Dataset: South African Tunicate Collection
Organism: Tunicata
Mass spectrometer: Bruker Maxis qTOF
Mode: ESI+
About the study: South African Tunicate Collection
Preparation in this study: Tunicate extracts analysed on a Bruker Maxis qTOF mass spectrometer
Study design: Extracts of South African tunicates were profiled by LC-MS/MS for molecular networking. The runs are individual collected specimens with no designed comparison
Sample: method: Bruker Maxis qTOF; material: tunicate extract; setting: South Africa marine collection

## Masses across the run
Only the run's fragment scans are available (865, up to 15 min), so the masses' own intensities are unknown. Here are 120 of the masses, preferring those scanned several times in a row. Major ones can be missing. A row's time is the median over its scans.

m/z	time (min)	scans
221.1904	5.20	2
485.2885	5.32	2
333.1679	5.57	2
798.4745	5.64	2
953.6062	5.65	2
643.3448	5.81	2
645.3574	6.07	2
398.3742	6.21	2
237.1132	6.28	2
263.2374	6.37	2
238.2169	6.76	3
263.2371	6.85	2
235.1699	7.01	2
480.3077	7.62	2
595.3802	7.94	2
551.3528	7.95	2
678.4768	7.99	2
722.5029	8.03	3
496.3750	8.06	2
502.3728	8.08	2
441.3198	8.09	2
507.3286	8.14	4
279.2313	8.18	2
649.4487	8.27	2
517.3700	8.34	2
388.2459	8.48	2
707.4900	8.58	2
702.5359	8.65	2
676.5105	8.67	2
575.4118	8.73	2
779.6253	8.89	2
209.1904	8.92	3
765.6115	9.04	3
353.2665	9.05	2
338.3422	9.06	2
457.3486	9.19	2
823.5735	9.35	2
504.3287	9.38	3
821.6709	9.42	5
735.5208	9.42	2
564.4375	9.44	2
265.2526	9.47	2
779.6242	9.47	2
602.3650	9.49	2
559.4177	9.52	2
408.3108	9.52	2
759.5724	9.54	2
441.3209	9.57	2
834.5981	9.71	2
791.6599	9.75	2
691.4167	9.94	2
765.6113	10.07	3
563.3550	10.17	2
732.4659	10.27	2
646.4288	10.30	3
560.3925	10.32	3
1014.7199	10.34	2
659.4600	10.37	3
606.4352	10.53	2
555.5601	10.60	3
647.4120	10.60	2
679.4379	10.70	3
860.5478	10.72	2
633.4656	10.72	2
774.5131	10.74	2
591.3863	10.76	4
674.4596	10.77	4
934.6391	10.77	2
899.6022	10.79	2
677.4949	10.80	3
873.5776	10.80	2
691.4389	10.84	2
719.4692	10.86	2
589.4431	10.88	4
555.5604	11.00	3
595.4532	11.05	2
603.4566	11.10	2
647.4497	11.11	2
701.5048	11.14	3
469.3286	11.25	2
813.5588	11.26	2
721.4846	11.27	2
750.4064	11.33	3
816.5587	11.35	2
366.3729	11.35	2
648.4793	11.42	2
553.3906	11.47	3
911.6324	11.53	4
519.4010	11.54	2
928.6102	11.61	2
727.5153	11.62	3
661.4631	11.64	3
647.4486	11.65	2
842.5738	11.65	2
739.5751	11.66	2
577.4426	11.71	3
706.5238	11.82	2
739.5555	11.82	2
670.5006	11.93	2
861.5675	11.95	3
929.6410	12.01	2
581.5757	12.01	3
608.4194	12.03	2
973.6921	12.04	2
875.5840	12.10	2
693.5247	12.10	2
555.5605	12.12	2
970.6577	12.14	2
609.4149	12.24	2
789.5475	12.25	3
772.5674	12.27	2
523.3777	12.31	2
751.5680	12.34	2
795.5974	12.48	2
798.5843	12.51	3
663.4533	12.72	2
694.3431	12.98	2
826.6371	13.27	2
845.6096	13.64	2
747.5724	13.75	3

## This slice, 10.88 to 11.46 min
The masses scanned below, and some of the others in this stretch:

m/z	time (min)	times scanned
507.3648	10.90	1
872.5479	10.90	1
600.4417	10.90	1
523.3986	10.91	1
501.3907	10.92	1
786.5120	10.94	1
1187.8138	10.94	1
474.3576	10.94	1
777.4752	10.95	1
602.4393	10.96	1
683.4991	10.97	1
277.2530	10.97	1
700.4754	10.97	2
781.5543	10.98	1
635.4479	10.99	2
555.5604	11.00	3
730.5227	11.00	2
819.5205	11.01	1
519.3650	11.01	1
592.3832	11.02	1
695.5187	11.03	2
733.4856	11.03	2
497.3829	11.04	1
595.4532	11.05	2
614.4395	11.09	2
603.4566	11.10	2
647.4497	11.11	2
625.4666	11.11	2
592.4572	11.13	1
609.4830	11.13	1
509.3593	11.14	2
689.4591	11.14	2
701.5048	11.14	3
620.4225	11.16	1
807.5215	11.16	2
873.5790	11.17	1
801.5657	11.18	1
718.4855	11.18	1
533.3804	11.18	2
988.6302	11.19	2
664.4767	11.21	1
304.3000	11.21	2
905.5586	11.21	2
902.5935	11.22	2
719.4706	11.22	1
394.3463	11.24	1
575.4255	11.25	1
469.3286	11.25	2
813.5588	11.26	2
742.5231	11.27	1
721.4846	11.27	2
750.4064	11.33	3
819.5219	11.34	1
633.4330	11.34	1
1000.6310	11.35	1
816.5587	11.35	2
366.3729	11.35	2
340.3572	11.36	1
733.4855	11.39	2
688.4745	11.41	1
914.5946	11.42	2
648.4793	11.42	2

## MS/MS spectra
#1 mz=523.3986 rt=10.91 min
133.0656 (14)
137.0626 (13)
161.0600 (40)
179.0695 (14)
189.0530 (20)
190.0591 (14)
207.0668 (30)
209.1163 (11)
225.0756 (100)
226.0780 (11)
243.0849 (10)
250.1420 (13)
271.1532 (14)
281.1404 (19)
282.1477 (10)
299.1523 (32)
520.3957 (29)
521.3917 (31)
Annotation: Best ion formula, uncertain: C31H55O6+.
Assigned peaks: 281.1404 C15H21O5+; 271.1532 C14H23O5+; 243.0849 C11H15O6+; 225.0756 C11H13O5+; 209.1163 C12H17O3+; 207.0668 C11H11O4+; 179.0695 C10H11O3+; 161.0600 C10H9O2+; 133.0656 C9H9O+

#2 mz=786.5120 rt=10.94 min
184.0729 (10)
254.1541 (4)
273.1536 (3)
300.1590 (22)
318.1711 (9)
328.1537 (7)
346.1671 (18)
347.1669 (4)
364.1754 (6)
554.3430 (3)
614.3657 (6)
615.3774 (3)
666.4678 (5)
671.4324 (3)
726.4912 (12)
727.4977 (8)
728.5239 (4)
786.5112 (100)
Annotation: Precursor loses C2H4O2 to 726.4912. Formula: undetermined. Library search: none.

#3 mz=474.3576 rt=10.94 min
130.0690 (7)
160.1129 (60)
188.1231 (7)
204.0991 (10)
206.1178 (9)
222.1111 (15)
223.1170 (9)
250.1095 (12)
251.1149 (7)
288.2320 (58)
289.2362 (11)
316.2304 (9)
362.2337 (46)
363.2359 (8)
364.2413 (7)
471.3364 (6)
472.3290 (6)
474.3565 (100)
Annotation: Best ion formula, uncertain: C29H48NO4+. Likely class: Piperidines.
Assigned peaks: 474.3565 C29H48NO4+ (precursor); 362.2337 C21H32NO4+; 288.2320 C19H30NO+; 250.1095 C13H16NO4+; 222.1111 C12H16NO3+; 206.1178 C12H16NO2+; 160.1129 C11H14N+

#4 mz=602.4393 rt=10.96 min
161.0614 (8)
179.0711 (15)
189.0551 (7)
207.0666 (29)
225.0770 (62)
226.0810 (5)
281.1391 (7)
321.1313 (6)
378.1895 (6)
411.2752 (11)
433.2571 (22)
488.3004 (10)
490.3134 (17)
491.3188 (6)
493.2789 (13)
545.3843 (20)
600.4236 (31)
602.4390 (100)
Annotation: Ranked ion formulas (unconfirmed): C36H60NO6+, score 0.46. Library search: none.

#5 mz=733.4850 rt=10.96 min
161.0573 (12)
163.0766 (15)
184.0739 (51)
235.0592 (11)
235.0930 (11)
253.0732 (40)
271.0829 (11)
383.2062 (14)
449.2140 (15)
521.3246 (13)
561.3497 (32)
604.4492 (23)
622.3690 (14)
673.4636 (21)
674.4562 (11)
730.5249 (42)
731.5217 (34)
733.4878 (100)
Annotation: Precursor loses C2H4O2 to 673.4636. Formula: undetermined. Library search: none.

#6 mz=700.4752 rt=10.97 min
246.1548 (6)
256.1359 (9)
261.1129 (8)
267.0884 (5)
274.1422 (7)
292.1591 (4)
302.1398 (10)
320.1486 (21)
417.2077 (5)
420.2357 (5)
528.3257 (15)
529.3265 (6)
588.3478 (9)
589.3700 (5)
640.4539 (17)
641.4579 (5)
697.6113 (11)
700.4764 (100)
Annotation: Precursor loses C2H4O2 to 640.4539. Formula: undetermined. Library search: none.

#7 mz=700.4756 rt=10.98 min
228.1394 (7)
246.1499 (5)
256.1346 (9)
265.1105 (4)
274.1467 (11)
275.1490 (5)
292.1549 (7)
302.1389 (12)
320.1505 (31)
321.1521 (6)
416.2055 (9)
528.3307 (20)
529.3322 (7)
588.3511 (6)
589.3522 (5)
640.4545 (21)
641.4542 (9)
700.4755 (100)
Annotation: Precursor loses C2H4O2 to 640.4545. Formula: undetermined. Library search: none.

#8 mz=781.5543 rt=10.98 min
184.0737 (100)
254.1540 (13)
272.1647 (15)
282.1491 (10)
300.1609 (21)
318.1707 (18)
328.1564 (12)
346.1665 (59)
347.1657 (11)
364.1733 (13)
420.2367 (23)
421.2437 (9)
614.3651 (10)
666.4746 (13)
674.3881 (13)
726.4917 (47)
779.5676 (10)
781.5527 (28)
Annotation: Best ion formula, uncertain: C44H79NO8P+. What was isolated is the M+1 isotope of that ion.

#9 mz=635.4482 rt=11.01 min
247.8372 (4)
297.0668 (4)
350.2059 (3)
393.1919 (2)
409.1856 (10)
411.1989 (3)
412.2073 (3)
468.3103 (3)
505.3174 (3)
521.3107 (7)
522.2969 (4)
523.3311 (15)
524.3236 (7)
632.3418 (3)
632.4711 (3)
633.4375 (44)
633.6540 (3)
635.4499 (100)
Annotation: Ranked ion formulas (unconfirmed): C37H63O8+, score 0.09. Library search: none.

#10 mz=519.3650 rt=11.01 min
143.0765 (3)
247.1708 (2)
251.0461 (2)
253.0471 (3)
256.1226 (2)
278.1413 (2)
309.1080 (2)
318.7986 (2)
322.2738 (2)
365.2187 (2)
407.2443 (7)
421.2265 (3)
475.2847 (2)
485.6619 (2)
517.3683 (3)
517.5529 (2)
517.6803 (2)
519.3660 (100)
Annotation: Best ion formula, uncertain: C29H52NaO6+. Another ion of the same compound would help confirm this.

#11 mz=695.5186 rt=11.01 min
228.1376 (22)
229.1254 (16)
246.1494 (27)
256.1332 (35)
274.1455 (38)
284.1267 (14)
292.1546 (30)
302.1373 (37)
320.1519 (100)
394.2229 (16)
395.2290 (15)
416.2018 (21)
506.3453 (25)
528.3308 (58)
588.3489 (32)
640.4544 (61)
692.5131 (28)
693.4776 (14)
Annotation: Formula: undetermined. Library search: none.

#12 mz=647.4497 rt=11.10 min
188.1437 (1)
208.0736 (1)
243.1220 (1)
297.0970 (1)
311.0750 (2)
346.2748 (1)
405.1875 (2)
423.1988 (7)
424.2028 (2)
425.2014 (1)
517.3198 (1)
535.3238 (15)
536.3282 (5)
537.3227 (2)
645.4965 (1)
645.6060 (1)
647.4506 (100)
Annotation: Best ion formula, uncertain: C36H64NaO8+.
Assigned peaks: 647.4506 C36H64NaO8+ (precursor); 535.3238 C28H48NaO8+; 423.1988 C20H32NaO8+; 405.1875 C20H30NaO7+

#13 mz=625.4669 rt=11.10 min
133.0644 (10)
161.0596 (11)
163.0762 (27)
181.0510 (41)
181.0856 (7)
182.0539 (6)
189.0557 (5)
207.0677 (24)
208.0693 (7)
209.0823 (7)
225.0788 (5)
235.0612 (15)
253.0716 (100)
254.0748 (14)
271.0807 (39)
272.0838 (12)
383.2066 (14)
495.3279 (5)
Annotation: Best ion formula, uncertain: C36H65O8+.
Assigned peaks: 383.2066 C20H31O7+; 271.0807 C12H15O7+; 253.0716 C12H13O6+; 235.0612 C12H11O5+; 209.0823 C11H13O4+; 189.0557 C11H9O3+; 181.0856 C10H13O3+; 181.0510 C9H9O4+; 163.0762 C10H11O2+; 161.0596 C10H9O2+; 133.0644 C9H9O+

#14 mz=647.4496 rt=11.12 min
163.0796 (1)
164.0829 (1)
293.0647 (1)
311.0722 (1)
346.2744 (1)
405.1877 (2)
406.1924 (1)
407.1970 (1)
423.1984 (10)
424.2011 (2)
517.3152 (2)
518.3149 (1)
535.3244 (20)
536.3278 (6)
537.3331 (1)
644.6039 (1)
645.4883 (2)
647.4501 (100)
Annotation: Best ion formula, uncertain: C36H64NaO8+.
Assigned peaks: 647.4501 C36H64NaO8+ (precursor); 535.3244 C28H48NaO8+; 517.3152 C28H46NaO7+; 423.1984 C20H32NaO8+; 405.1877 C20H30NaO7+

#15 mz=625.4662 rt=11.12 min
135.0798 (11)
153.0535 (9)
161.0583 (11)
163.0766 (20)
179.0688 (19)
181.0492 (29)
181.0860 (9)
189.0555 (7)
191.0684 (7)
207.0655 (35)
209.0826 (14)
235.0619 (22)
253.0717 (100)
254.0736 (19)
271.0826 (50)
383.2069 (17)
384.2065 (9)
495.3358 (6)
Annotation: Best ion formula, uncertain: C36H65O8+.
Assigned peaks: 495.3358 C28H47O7+; 383.2069 C20H31O7+; 271.0826 C12H15O7+; 253.0717 C12H13O6+; 235.0619 C12H11O5+; 209.0826 C11H13O4+; 207.0655 C11H11O4+; 189.0555 C11H9O3+; 181.0860 C10H13O3+; 181.0492 C9H9O4+; 163.0766 C10H11O2+; 135.0798 C9H11O+

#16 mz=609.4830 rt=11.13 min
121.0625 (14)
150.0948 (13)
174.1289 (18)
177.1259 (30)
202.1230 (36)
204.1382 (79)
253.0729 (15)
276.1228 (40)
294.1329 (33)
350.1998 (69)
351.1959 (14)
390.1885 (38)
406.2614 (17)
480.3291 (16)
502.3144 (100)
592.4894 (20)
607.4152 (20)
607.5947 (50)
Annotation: Fragments with one fitting formula: 174.1289 C12H16N+. Formula: undetermined. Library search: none.

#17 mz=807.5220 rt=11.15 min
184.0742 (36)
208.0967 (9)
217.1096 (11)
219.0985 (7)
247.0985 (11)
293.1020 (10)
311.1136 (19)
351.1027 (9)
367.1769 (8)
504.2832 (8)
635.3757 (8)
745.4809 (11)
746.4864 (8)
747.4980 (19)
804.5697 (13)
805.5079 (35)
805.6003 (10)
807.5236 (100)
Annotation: Precursor loses C2H4O2 to 747.4980. Formula: undetermined. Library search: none.

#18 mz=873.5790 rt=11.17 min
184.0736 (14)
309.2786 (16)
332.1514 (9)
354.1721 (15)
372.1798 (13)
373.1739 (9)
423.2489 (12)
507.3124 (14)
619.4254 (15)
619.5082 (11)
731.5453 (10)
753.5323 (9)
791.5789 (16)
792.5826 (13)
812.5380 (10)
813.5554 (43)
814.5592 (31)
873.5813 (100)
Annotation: Precursor loses C2H4O2 to 813.5554. Formula: undetermined. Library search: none.

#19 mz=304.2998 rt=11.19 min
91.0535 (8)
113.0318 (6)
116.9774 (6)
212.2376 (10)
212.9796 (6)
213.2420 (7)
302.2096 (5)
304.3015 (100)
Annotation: Ion formula C21H38N+; adduct and structure open.

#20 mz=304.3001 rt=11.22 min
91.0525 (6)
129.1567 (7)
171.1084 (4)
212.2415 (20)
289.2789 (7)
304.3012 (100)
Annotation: Best ion formula, uncertain: C21H38N+.

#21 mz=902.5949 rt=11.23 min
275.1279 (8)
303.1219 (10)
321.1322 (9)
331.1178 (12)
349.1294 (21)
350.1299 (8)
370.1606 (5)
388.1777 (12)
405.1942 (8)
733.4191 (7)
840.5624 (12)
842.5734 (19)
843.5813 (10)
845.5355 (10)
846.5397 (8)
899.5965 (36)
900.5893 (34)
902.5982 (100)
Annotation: Precursor loses C4H8 to 846.5397, C2H4O2 to 842.5734. Formula: undetermined. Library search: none.

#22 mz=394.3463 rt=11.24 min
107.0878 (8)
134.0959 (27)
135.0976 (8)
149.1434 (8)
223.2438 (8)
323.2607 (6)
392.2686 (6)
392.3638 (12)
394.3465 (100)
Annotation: [M+H]+ of C28H43N, probably DODPA, CC(C)(C)CC(C)(C)c1ccc(Nc2ccc(C(C)(C)CC(C)(C)C)cc2)cc1.

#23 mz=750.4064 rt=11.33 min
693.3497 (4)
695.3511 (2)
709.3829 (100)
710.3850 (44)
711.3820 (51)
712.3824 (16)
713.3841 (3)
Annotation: Ranked ion formulas (unconfirmed): C39H60NO13+, score 0.11. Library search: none.

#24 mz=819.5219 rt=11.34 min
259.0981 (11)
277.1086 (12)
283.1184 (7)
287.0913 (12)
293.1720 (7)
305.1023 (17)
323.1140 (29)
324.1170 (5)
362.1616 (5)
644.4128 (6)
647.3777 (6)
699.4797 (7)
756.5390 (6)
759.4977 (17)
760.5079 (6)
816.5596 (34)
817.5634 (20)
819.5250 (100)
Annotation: Likely formula C44H76O12 ([M+Na]+, ion C44H76NaO12+).
Assigned peaks: 819.5250 C44H76NaO12+ (precursor); 759.4977 C42H72NaO10+ (C2H4O2 lost); 647.3777 C34H56NaO10+; 323.1140 C16H19O7+; 293.1720 C15H26NaO4+; 283.1184 C14H19O6+; 277.1086 C15H17O5+; 259.0981 C15H15O4+

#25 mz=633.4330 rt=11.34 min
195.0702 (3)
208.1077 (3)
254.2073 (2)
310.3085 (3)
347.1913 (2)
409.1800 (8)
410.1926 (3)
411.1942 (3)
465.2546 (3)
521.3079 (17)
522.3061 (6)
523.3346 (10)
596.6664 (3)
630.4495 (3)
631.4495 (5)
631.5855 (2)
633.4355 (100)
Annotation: Best ion formula, uncertain: C35H62NaO8+. A better scan would help confirm this.

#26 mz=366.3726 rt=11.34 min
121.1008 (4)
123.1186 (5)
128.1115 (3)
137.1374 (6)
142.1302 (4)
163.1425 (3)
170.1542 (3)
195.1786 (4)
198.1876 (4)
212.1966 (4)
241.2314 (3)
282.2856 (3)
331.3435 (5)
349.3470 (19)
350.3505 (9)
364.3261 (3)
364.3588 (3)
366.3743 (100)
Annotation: A weak lead: FA 24:1 amide, C24H47NO, [M+H]+.

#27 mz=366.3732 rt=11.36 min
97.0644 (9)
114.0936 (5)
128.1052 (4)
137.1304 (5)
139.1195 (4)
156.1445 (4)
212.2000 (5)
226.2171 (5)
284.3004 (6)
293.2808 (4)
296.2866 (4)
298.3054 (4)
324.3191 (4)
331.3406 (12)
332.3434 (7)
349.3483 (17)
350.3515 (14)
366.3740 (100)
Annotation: Likely the lipid FA 24:1 amide (C24H47NO, [M+H]+).

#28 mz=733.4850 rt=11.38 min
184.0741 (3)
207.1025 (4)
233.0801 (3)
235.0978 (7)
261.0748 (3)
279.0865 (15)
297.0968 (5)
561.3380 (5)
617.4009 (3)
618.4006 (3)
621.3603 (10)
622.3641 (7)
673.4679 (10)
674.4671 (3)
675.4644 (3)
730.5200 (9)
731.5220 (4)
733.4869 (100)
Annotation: Precursor loses C2H4O2 to 673.4679. Formula: undetermined. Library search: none.

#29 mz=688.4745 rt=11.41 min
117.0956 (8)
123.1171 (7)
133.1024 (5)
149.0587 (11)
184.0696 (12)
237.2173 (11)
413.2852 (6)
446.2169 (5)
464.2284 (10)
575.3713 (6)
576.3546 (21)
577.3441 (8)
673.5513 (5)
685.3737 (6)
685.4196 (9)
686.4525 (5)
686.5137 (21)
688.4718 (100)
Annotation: Fragments with one fitting formula: 133.1024 C10H13+, 123.1171 C9H15+. Formula: undetermined. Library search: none.

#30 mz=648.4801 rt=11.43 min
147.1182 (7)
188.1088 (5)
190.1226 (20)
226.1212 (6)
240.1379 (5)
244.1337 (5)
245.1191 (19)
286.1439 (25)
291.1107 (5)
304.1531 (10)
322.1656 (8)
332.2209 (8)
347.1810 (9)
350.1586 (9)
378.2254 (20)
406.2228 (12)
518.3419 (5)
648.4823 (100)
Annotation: Fragments with one fitting formula: 147.1182 C11H15+. Ranked ion formulas (unconfirmed): C38H66NO7+, score 0.24. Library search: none.

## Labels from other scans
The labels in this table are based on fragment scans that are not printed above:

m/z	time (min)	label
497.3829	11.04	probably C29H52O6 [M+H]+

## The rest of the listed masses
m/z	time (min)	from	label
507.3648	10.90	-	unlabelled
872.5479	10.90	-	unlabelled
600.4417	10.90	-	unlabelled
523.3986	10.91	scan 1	tentatively C31H55O6+
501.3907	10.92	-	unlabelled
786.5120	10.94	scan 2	unlabelled
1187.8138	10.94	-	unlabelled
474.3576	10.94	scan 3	tentatively C29H48NO4+
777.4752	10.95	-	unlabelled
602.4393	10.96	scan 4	unlabelled
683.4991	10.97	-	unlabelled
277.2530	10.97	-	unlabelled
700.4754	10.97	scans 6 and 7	unlabelled
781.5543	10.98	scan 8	perhaps an isotope peak of C44H79NO8P+
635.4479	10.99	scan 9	unlabelled
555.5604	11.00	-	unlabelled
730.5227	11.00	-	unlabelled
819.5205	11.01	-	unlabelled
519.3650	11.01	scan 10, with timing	probably [M+Na]+ of the molecule that gives 497.3829 (C29H52O6)
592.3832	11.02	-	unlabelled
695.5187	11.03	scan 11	unlabelled
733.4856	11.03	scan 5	unlabelled
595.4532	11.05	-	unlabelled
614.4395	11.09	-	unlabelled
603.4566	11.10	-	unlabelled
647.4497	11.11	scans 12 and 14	tentatively C36H64NaO8+
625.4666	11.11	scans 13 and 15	tentatively C36H65O8+
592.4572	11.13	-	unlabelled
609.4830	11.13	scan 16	unlabelled
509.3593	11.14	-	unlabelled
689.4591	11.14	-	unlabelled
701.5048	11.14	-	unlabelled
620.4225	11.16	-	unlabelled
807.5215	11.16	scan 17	unlabelled
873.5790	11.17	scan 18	unlabelled
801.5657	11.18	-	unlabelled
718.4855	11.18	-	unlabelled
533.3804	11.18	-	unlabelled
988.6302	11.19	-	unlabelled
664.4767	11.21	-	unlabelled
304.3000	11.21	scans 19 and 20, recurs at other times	probably C21H38N+ (perhaps background, or a peak's tail)
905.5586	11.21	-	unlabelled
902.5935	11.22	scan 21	unlabelled
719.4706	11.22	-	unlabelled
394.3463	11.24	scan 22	likely DODPA, C28H43N [M+H]+, usually a lab contaminant
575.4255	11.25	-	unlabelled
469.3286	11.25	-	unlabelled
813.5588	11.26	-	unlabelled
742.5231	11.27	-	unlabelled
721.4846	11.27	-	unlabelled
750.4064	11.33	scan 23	unlabelled
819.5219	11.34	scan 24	probably C44H76O12 [M+Na]+
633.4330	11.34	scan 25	tentatively C35H62NaO8+
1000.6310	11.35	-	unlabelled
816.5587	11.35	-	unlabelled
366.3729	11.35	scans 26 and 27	likely FA 24:1 amide, C24H47NO [M+H]+, usually a lab contaminant
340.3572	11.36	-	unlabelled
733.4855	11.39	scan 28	unlabelled
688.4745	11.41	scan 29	unlabelled
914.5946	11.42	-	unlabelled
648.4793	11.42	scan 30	unlabelled

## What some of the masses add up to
- At 11.04 min, 2 masses probably come from one molecule, C29H52O6: 497.3829 [M+H]+ and 519.3650 [M+Na]+.